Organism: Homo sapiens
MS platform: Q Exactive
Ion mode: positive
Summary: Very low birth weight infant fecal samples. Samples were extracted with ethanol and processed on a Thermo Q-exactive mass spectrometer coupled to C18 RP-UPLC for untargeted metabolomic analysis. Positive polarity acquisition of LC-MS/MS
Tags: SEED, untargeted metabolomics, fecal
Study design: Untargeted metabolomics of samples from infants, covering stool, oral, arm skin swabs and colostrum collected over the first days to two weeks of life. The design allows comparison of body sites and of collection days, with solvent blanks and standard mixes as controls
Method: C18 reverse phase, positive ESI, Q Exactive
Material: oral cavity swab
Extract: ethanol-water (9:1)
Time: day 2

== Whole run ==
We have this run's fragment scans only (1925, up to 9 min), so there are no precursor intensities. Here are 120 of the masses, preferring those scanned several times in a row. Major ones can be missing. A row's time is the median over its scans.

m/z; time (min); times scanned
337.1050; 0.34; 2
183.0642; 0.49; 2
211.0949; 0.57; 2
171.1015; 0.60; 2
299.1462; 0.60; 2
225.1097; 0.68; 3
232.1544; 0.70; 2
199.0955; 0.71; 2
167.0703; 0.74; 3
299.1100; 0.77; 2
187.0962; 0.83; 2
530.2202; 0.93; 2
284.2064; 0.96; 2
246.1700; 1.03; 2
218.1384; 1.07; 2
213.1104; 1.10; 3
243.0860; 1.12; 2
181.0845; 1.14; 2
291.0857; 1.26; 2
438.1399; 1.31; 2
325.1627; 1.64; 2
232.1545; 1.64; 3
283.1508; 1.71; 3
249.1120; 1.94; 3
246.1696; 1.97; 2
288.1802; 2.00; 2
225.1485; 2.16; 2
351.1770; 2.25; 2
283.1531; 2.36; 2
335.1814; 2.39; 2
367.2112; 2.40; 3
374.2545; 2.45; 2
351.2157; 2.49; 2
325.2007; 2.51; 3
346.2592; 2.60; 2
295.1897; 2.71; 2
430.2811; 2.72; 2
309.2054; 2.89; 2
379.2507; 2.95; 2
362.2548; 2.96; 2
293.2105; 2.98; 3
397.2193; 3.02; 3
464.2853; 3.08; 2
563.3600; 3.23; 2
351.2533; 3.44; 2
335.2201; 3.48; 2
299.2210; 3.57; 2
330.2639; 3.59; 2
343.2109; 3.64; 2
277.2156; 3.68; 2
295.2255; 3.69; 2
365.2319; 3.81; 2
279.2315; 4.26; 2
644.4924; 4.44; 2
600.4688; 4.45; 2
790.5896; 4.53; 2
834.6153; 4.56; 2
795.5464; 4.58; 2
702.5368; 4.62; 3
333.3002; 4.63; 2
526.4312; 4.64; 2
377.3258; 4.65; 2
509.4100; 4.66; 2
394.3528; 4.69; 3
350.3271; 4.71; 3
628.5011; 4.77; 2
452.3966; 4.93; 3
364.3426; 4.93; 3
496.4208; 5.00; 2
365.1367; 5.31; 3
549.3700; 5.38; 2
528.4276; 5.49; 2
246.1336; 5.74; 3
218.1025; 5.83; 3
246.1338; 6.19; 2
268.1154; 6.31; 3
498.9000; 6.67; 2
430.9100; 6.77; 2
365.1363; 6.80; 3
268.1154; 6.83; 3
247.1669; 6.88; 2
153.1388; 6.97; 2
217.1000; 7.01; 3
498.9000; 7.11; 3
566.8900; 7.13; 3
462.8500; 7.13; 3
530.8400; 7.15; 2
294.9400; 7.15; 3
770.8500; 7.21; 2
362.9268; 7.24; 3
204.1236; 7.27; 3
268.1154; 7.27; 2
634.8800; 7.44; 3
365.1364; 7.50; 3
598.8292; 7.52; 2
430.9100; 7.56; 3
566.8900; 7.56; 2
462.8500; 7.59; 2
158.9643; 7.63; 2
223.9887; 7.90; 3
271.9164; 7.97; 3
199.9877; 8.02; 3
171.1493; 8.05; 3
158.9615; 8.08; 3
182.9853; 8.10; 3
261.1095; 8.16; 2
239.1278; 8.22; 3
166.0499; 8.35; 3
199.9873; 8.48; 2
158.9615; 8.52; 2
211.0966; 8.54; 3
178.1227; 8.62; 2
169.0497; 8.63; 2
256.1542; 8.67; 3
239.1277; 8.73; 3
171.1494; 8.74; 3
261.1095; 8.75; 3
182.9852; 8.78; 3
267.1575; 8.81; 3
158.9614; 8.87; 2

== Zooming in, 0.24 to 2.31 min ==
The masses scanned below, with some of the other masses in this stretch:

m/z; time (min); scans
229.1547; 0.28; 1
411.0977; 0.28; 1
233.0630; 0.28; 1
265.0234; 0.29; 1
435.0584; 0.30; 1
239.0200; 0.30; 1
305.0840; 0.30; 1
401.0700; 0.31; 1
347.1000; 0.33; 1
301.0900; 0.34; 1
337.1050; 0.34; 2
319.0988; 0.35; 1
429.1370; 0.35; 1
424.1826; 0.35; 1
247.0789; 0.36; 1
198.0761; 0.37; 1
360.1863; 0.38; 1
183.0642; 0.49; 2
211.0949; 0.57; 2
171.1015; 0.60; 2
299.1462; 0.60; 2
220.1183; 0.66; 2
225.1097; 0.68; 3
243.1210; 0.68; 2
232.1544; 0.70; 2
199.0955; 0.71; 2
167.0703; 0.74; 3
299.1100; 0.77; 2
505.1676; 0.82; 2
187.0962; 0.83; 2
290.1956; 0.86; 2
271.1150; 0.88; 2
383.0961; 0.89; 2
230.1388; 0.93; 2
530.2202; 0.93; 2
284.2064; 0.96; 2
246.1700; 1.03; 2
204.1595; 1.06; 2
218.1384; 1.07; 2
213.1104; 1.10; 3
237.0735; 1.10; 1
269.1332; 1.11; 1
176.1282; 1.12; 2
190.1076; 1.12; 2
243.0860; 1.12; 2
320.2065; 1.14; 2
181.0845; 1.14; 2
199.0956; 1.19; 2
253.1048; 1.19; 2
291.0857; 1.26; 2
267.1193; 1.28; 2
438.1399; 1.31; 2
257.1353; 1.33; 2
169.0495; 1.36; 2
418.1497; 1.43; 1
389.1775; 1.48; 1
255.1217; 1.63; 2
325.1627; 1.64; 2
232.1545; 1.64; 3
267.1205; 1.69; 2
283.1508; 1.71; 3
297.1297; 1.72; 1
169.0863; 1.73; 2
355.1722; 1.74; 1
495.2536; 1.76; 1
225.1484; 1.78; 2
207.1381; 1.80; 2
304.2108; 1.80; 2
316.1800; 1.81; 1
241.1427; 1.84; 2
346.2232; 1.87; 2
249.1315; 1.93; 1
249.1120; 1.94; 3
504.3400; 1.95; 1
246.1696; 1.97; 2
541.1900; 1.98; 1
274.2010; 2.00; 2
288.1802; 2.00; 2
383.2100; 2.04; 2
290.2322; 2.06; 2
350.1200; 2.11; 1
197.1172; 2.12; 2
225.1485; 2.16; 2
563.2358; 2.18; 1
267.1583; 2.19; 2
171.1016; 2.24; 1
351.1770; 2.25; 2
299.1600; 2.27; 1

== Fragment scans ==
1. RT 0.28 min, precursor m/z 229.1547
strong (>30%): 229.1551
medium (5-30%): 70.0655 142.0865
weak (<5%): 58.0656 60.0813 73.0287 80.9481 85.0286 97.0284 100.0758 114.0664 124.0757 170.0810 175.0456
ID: C11H21N2O3+; most likely C11H20N2O3 as [M+H]+. No structure assigned.
Peak formulas, by exact mass:
- m/z 229.1551 C11H21N2O3+ (precursor)
- m/z 170.0810 C8H12NO3+ (C3H9N lost)
- m/z 142.0865 C7H12NO2+ (C4H9NO lost)
- m/z 124.0757 C7H10NO+
- m/z 100.0758 C5H10NO+
- m/z 97.0284 C5H5O2+
- m/z 85.0286 C4H5O2+
- m/z 73.0287 C3H5O2+
- m/z 70.0655 C4H8N+
- m/z 60.0813 C3H10N+
- m/z 58.0656 C3H8N+

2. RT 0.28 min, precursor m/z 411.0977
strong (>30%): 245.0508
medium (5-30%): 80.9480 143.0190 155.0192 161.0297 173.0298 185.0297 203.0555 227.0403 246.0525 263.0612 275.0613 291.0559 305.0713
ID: Formula candidates: C16H19N4O7S+, score 0.10. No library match.

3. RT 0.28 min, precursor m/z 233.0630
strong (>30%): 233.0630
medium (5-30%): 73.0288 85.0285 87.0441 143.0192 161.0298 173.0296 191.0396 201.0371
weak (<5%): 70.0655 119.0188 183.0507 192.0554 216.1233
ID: Losses from the precursor: CH4O to 201.0371. By mass alone: 87.0441 C4H7O2+, 73.0288 C3H5O2+, 70.0655 C4H8N+. No confident formula. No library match.

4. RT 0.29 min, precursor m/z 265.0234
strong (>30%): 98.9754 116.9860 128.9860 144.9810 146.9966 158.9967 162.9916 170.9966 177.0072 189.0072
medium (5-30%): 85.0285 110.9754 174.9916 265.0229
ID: Likely calcium adduct ion: CaC7H13O8+.

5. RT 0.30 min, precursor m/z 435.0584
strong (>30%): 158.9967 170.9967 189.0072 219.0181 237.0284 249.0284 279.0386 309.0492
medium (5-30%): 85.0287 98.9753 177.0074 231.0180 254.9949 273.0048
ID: Reads as metal adduct ion.

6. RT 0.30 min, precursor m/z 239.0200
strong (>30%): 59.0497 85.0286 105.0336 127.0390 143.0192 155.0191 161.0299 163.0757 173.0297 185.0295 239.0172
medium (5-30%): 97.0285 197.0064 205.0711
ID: Likely calcium adduct ion: CaC13H11S+.

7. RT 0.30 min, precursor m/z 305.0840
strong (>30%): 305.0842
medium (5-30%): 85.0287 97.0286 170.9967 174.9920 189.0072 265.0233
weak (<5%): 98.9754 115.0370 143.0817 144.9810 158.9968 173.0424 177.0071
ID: Reads as metal adduct ion.

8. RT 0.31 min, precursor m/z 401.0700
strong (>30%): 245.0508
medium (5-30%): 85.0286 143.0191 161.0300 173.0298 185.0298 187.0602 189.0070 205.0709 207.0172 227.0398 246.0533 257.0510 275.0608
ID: By mass alone: 85.0286 C4H5O2+. Formula candidates: C10H18N4O11P+, score 0.26. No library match.

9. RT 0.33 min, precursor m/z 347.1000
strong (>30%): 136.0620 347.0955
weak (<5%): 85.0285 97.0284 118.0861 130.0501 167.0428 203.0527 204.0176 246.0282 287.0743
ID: By mass alone: 130.0501 C5H8NO3+, 118.0861 C5H12NO2+, 85.0285 C4H5O2+. No confident formula. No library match.

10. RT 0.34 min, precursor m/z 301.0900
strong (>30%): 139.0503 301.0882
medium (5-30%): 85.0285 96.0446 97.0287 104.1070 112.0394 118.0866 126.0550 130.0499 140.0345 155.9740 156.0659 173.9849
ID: The ion is C11H18NaO8+. A better scan would help confirm this. Some main peaks are unassigned, so the spectrum may be mixed.

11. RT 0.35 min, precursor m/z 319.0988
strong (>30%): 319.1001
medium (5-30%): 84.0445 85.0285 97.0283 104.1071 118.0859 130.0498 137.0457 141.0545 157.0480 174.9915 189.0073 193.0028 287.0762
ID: By mass alone: 118.0859 C5H12NO2+, 104.1071 C5H14NO+, 85.0285 C4H5O2+, 84.0445 C4H6NO+. No confident formula. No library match.

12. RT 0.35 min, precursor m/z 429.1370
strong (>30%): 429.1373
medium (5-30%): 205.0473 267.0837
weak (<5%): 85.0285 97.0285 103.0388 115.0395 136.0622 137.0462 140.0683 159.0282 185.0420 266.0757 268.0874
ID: Tentatively COc1cc(C(O)C(O)CO)cc(OC)c1OC1OC(CO)C(O)C(O)C1O or a related isomer (C17H26O11, [M+Na]+). Class: Organooxygen compounds.
Peak formulas, by exact mass:
- m/z 429.1373 C17H26NaO11+ (precursor)
- m/z 267.0837 C11H16NaO6+
- m/z 266.0757 C11H15NaO6+•
- m/z 205.0473 C9H10NaO4+
- m/z 185.0420 C6H10NaO5+
- m/z 159.0282 C6H7O5+
- m/z 115.0395 C5H7O3+
- m/z 103.0388 C4H7O3+
- m/z 97.0285 C5H5O2+
- m/z 85.0285 C4H5O2+

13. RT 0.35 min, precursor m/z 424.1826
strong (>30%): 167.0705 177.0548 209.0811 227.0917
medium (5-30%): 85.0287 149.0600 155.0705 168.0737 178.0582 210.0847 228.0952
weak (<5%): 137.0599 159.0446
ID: Elutes with scan 12, and the two masses fit one molecule, C17H26O11, as [M+Na]+ there and [M+NH4]+ here. The ion is then C17H30NO11+.
Candidates for C17H26O11 [M+NH4]+, with the chance of each:
- COc1cc(C(O)C(O)CO)cc(OC)c1OC1OC(CO)C(O)C(O)C1O, p=15%
- COc1cc(C(O)C(CO)OC2OC(CO)C(O)C(O)C2O)cc(OC)c1O, p=13%
- COc1cc(C(OC2OC(CO)C(O)C(O)C2O)C(O)CO)cc(OC)c1O, p=12%
- COc1cc(C(O)C(O)COC2OC(CO)C(O)C(O)C2O)cc(OC)c1O, p=3%
- something else, p=57%
Peak formulas, by exact mass:
- m/z 227.0917 C11H15O5+
- m/z 209.0811 C11H13O4+
- m/z 177.0548 C10H9O3+
- m/z 167.0705 C9H11O3+
- m/z 159.0446 C10H7O2+
- m/z 155.0705 C8H11O3+
- m/z 149.0600 C9H9O2+
- m/z 137.0599 C8H9O2+
- m/z 85.0287 C4H5O2+

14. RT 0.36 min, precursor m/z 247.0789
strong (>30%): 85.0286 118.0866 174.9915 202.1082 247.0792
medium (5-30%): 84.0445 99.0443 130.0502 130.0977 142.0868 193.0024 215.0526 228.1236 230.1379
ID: Losses from the precursor: CH4O to 215.0526. By mass alone: 142.0868 C7H12NO2+, 130.0502 C5H8NO3+, 85.0286 C4H5O2+, 84.0445 C4H6NO+. No confident formula. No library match.

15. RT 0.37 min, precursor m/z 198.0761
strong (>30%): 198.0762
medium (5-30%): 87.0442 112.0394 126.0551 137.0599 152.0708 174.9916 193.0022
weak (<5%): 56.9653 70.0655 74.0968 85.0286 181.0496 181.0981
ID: Likely calcium adduct ion: CaC3H16N3O4+.

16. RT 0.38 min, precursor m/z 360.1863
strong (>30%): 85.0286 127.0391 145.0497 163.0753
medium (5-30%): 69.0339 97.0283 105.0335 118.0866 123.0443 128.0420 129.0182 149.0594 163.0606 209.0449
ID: C13H30NO10+; most likely C13H26O10 as [M+NH4]+. No structure assigned. A better scan would help confirm this.
Peak formulas, by exact mass:
- m/z 163.0753 C10H11O2+
- m/z 163.0606 C6H11O5+
- m/z 149.0594 C9H9O2+
- m/z 145.0497 C6H9O4+
- m/z 129.0182 C5H5O4+
- m/z 127.0391 C6H7O3+
- m/z 123.0443 C7H7O2+
- m/z 105.0335 C7H5O+
- m/z 97.0283 C5H5O2+
- m/z 85.0286 C4H5O2+
- m/z 69.0339 C4H5O+

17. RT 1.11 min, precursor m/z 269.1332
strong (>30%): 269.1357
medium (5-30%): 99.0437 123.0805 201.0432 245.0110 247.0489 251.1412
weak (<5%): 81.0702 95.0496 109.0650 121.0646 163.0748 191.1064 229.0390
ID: By mass alone: 109.0650 C7H9O+, 95.0496 C6H7O+, 81.0702 C6H9+. No confident formula. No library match.

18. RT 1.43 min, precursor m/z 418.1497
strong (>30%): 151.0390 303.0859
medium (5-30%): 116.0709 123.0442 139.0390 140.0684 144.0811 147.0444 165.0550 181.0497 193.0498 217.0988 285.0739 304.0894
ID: C21H24NO8+; most likely C21H23NO8 as [M+H]+. No structure assigned.
Candidates for C21H23NO8 [M+H]+, with the chance of each:
- O=C(O)C1CCCN1Cc1c(O)cc(O)c2c1OC(c1ccc(O)c(O)c1)C(O)C2 (in silico), p=16%
- something else, p=84%
Peak formulas, by exact mass:
- m/z 303.0859 C16H15O6+
- m/z 193.0498 C10H9O4+
- m/z 181.0497 C9H9O4+
- m/z 165.0550 C9H9O3+
- m/z 151.0390 C8H7O3+
- m/z 147.0444 C9H7O2+
- m/z 144.0811 C10H10N+
- m/z 139.0390 C7H7O3+
- m/z 123.0442 C7H7O2+
- m/z 116.0709 C5H10NO2+

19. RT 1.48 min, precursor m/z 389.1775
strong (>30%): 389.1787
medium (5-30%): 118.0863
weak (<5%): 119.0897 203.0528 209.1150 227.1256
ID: Losses from the precursor: C6H10O5 to 227.1256, C6H12O6 to 209.1150. By mass alone: 118.0863 C5H12NO2+. No confident formula. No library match.

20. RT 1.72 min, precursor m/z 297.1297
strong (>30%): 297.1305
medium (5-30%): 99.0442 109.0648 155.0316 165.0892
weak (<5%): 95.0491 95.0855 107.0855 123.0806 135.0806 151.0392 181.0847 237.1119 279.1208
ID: C13H22NaO6+; most likely C13H22O6 as [M+Na]+. No structure assigned.
Peak formulas, by exact mass:
- m/z 297.1305 C13H22NaO6+ (precursor)
- m/z 279.1208 C13H20NaO5+ (H2O lost)
- m/z 237.1119 C13H17O4+
- m/z 181.0847 C8H14NaO3+
- m/z 165.0892 C8H14NaO2+
- m/z 155.0316 C5H8NaO4+
- m/z 151.0392 C8H7O3+
- m/z 135.0806 C9H11O+
- m/z 109.0648 C7H9O+
- m/z 107.0855 C8H11+
- m/z 99.0442 C5H7O2+
- m/z 95.0855 C7H11+
- m/z 95.0491 C6H7O+

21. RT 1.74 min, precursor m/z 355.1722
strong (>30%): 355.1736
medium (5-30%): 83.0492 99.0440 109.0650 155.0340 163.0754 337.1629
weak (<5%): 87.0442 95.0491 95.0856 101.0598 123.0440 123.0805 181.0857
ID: Losses from the precursor: H2O to 337.1629. By mass alone: 109.0650 C7H9O+, 95.0856 C7H11+, 87.0442 C4H7O2+. No confident formula. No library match.

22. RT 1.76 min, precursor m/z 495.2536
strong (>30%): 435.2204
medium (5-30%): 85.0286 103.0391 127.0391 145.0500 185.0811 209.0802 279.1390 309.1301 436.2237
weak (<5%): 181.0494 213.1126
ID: By mass alone: 103.0391 C4H7O3+, 85.0286 C4H5O2+. No confident formula. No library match.

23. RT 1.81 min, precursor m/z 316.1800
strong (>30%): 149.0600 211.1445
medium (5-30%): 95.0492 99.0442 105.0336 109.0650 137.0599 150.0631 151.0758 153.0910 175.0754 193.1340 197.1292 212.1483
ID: By mass alone: 109.0650 C7H9O+, 99.0442 C5H7O2+. No confident formula. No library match.

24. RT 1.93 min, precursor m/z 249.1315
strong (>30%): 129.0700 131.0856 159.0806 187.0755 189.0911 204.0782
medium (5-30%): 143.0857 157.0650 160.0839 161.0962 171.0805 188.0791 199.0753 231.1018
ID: By mass alone: 143.0857 C11H11+, 131.0856 C10H11+, 129.0700 C10H9+. No confident formula. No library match.

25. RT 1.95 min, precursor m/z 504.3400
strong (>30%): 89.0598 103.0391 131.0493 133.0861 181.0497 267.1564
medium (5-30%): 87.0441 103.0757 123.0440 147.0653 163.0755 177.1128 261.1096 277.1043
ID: C22H50NO11+; most likely C22H46O11 as [M+NH4]+. No structure assigned. Class: Organooxygen compounds.
Candidates for C22H46O11 [M+NH4]+, with the chance of each:
- CCOCCOCCOCCOCCOCCOCCOCCOCCOCCOCCO, p=9%
- OCCOCCOCCOCCOCCCCOCCOCCOCCOCCOCCO, p=6%
- something else, p=85%
Peak formulas, by exact mass:
- m/z 181.0497 C9H9O4+
- m/z 177.1128 C8H17O4+
- m/z 163.0755 C10H11O2+
- m/z 147.0653 C6H11O4+
- m/z 133.0861 C6H13O3+
- m/z 131.0493 C9H7O+
- m/z 123.0440 C7H7O2+
- m/z 103.0757 C5H11O2+
- m/z 103.0391 C4H7O3+
- m/z 89.0598 C4H9O2+
- m/z 87.0441 C4H7O2+

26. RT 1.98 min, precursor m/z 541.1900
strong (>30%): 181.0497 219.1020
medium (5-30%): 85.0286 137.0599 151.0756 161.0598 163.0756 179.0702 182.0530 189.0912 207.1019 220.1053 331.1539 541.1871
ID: C23H34NaO13+; most likely C23H34O13 as [M+Na]+. No structure assigned. A better scan would help confirm this.
Candidates for C23H34O13 [M+Na]+, with the chance of each:
- COc1cc(CCCO)cc(OC)c1OC1OC(COC(=O)CC(C)(O)CC(=O)O)C(O)C(O)C1O (in silico), p=11%
- something else, p=89%
Peak formulas, by exact mass:
- m/z 541.1871 C23H34NaO13+ (precursor)
- m/z 331.1539 C19H23O5+
- m/z 219.1020 C13H15O3+
- m/z 207.1019 C12H15O3+
- m/z 189.0912 C12H13O2+
- m/z 181.0497 C9H9O4+
- m/z 179.0702 C10H11O3+
- m/z 163.0756 C10H11O2+
- m/z 161.0598 C10H9O2+
- m/z 151.0756 C9H11O2+
- m/z 137.0599 C8H9O2+
- m/z 85.0286 C4H5O2+

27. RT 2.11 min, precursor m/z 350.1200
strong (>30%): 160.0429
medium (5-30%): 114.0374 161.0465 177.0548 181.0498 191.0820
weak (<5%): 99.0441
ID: Formula candidates: C13H24N3O4S2+, score 0.13. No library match.

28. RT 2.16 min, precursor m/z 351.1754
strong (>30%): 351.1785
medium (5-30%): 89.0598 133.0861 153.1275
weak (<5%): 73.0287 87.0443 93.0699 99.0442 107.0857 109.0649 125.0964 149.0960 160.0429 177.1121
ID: Tentative composition C17H28NaO6+. This spectrum alone may not be enough to confirm it.
Peak formulas, by exact mass:
- m/z 351.1785 C17H28NaO6+ (precursor)
- m/z 177.1121 C8H17O4+
- m/z 153.1275 C10H17O+
- m/z 149.0960 C10H13O+
- m/z 133.0861 C6H13O3+
- m/z 109.0649 C7H9O+
- m/z 107.0857 C8H11+
- m/z 99.0442 C5H7O2+
- m/z 93.0699 C7H9+
- m/z 89.0598 C4H9O2+
- m/z 87.0443 C4H7O2+
- m/z 73.0287 C3H5O2+

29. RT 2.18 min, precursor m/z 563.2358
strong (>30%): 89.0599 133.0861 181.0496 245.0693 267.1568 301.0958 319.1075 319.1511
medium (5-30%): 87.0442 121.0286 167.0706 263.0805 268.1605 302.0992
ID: By mass alone: 89.0599 C4H9O2+, 87.0442 C4H7O2+. No confident formula. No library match.

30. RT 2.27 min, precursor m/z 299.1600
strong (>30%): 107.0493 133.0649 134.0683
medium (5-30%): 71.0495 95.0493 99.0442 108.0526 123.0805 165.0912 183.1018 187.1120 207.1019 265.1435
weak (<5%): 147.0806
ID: By mass alone: 71.0495 C4H7O+. Formula candidates: C14H23N2O5+, score 0.48. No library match.

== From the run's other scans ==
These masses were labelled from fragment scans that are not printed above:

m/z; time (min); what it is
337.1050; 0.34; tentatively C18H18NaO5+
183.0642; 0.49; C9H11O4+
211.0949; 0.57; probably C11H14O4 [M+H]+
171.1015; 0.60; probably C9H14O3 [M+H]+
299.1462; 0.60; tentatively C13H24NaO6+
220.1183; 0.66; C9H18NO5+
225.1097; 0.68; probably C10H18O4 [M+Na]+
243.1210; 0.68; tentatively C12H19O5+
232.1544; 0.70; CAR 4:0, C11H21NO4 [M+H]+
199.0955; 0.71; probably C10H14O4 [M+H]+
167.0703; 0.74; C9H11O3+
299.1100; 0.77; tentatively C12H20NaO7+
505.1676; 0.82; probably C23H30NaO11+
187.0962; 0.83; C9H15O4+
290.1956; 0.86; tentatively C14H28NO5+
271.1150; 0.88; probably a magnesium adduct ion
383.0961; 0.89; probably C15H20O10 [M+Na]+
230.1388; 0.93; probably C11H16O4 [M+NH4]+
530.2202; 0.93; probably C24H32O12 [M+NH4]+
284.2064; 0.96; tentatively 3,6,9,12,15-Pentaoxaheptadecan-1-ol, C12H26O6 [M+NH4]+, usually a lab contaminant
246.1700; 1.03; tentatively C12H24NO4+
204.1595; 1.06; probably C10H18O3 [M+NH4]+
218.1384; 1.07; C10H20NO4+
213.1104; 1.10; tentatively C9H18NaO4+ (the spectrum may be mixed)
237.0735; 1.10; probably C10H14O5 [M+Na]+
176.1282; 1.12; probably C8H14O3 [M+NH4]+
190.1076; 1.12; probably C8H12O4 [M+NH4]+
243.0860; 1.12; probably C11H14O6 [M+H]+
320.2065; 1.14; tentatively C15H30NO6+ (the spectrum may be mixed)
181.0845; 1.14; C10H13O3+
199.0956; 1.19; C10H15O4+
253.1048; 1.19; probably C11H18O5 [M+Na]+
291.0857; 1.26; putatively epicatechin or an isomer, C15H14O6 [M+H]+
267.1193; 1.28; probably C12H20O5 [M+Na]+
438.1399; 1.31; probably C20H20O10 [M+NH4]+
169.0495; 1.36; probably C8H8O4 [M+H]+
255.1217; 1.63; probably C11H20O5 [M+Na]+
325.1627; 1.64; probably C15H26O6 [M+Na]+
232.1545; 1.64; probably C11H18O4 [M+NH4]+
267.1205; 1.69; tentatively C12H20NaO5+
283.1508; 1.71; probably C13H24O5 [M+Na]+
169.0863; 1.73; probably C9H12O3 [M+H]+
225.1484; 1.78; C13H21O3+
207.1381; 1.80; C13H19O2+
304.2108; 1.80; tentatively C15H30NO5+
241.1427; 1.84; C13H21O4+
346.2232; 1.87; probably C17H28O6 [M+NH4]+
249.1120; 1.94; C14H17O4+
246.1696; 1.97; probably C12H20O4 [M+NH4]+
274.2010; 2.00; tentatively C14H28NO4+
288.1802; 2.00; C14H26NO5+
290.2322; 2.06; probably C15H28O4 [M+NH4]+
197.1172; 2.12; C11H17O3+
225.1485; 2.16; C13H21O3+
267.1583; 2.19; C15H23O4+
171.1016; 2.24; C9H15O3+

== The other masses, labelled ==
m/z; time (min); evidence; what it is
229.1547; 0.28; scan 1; probably C11H20N2O3 [M+H]+
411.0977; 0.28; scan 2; unknown
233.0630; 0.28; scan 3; unknown
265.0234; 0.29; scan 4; probably a calcium adduct ion
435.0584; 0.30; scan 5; probably a metal adduct ion
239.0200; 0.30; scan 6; probably a calcium adduct ion
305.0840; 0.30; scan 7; probably a metal adduct ion
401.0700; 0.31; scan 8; unknown
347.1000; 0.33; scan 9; unknown
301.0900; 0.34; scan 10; probably C11H18NaO8+ (the spectrum may be mixed)
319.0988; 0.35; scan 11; unknown
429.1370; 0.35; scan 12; tentatively COc1cc(C(O)C(O)CO)cc(OC)c1OC1OC(CO)C(O)C(O)C1O or an isomer, C17H26O11 [M+Na]+
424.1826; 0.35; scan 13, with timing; probably [M+NH4]+ of the molecule that gives 429.1370 (C17H26O11)
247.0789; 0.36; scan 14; unknown
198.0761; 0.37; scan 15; probably a calcium adduct ion
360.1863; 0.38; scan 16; probably C13H26O10 [M+NH4]+
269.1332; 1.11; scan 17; unknown
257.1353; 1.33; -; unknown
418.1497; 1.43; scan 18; probably C21H23NO8 [M+H]+
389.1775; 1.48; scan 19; unknown
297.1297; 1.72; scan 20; probably C13H22O6 [M+Na]+
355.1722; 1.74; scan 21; unknown
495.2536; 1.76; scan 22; unknown
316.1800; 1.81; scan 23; unknown
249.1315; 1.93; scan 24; unknown
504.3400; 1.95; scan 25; probably C22H46O11 [M+NH4]+, in a PEG-type series, so probably a contaminant
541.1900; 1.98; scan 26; probably C23H34O13 [M+Na]+
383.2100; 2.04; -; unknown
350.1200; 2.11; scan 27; unknown
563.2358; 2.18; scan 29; unknown
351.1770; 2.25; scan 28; tentatively C17H28NaO6+
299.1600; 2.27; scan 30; unknown

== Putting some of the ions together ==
- At 0.35 min, 2 masses probably come from one molecule, tentatively COc1cc(C(O)C(O)CO)cc(OC)c1OC1OC(CO)C(O)C(O)C1O or an isomer (C17H26O11): 429.1370 [M+Na]+ and 424.1826 [M+NH4]+.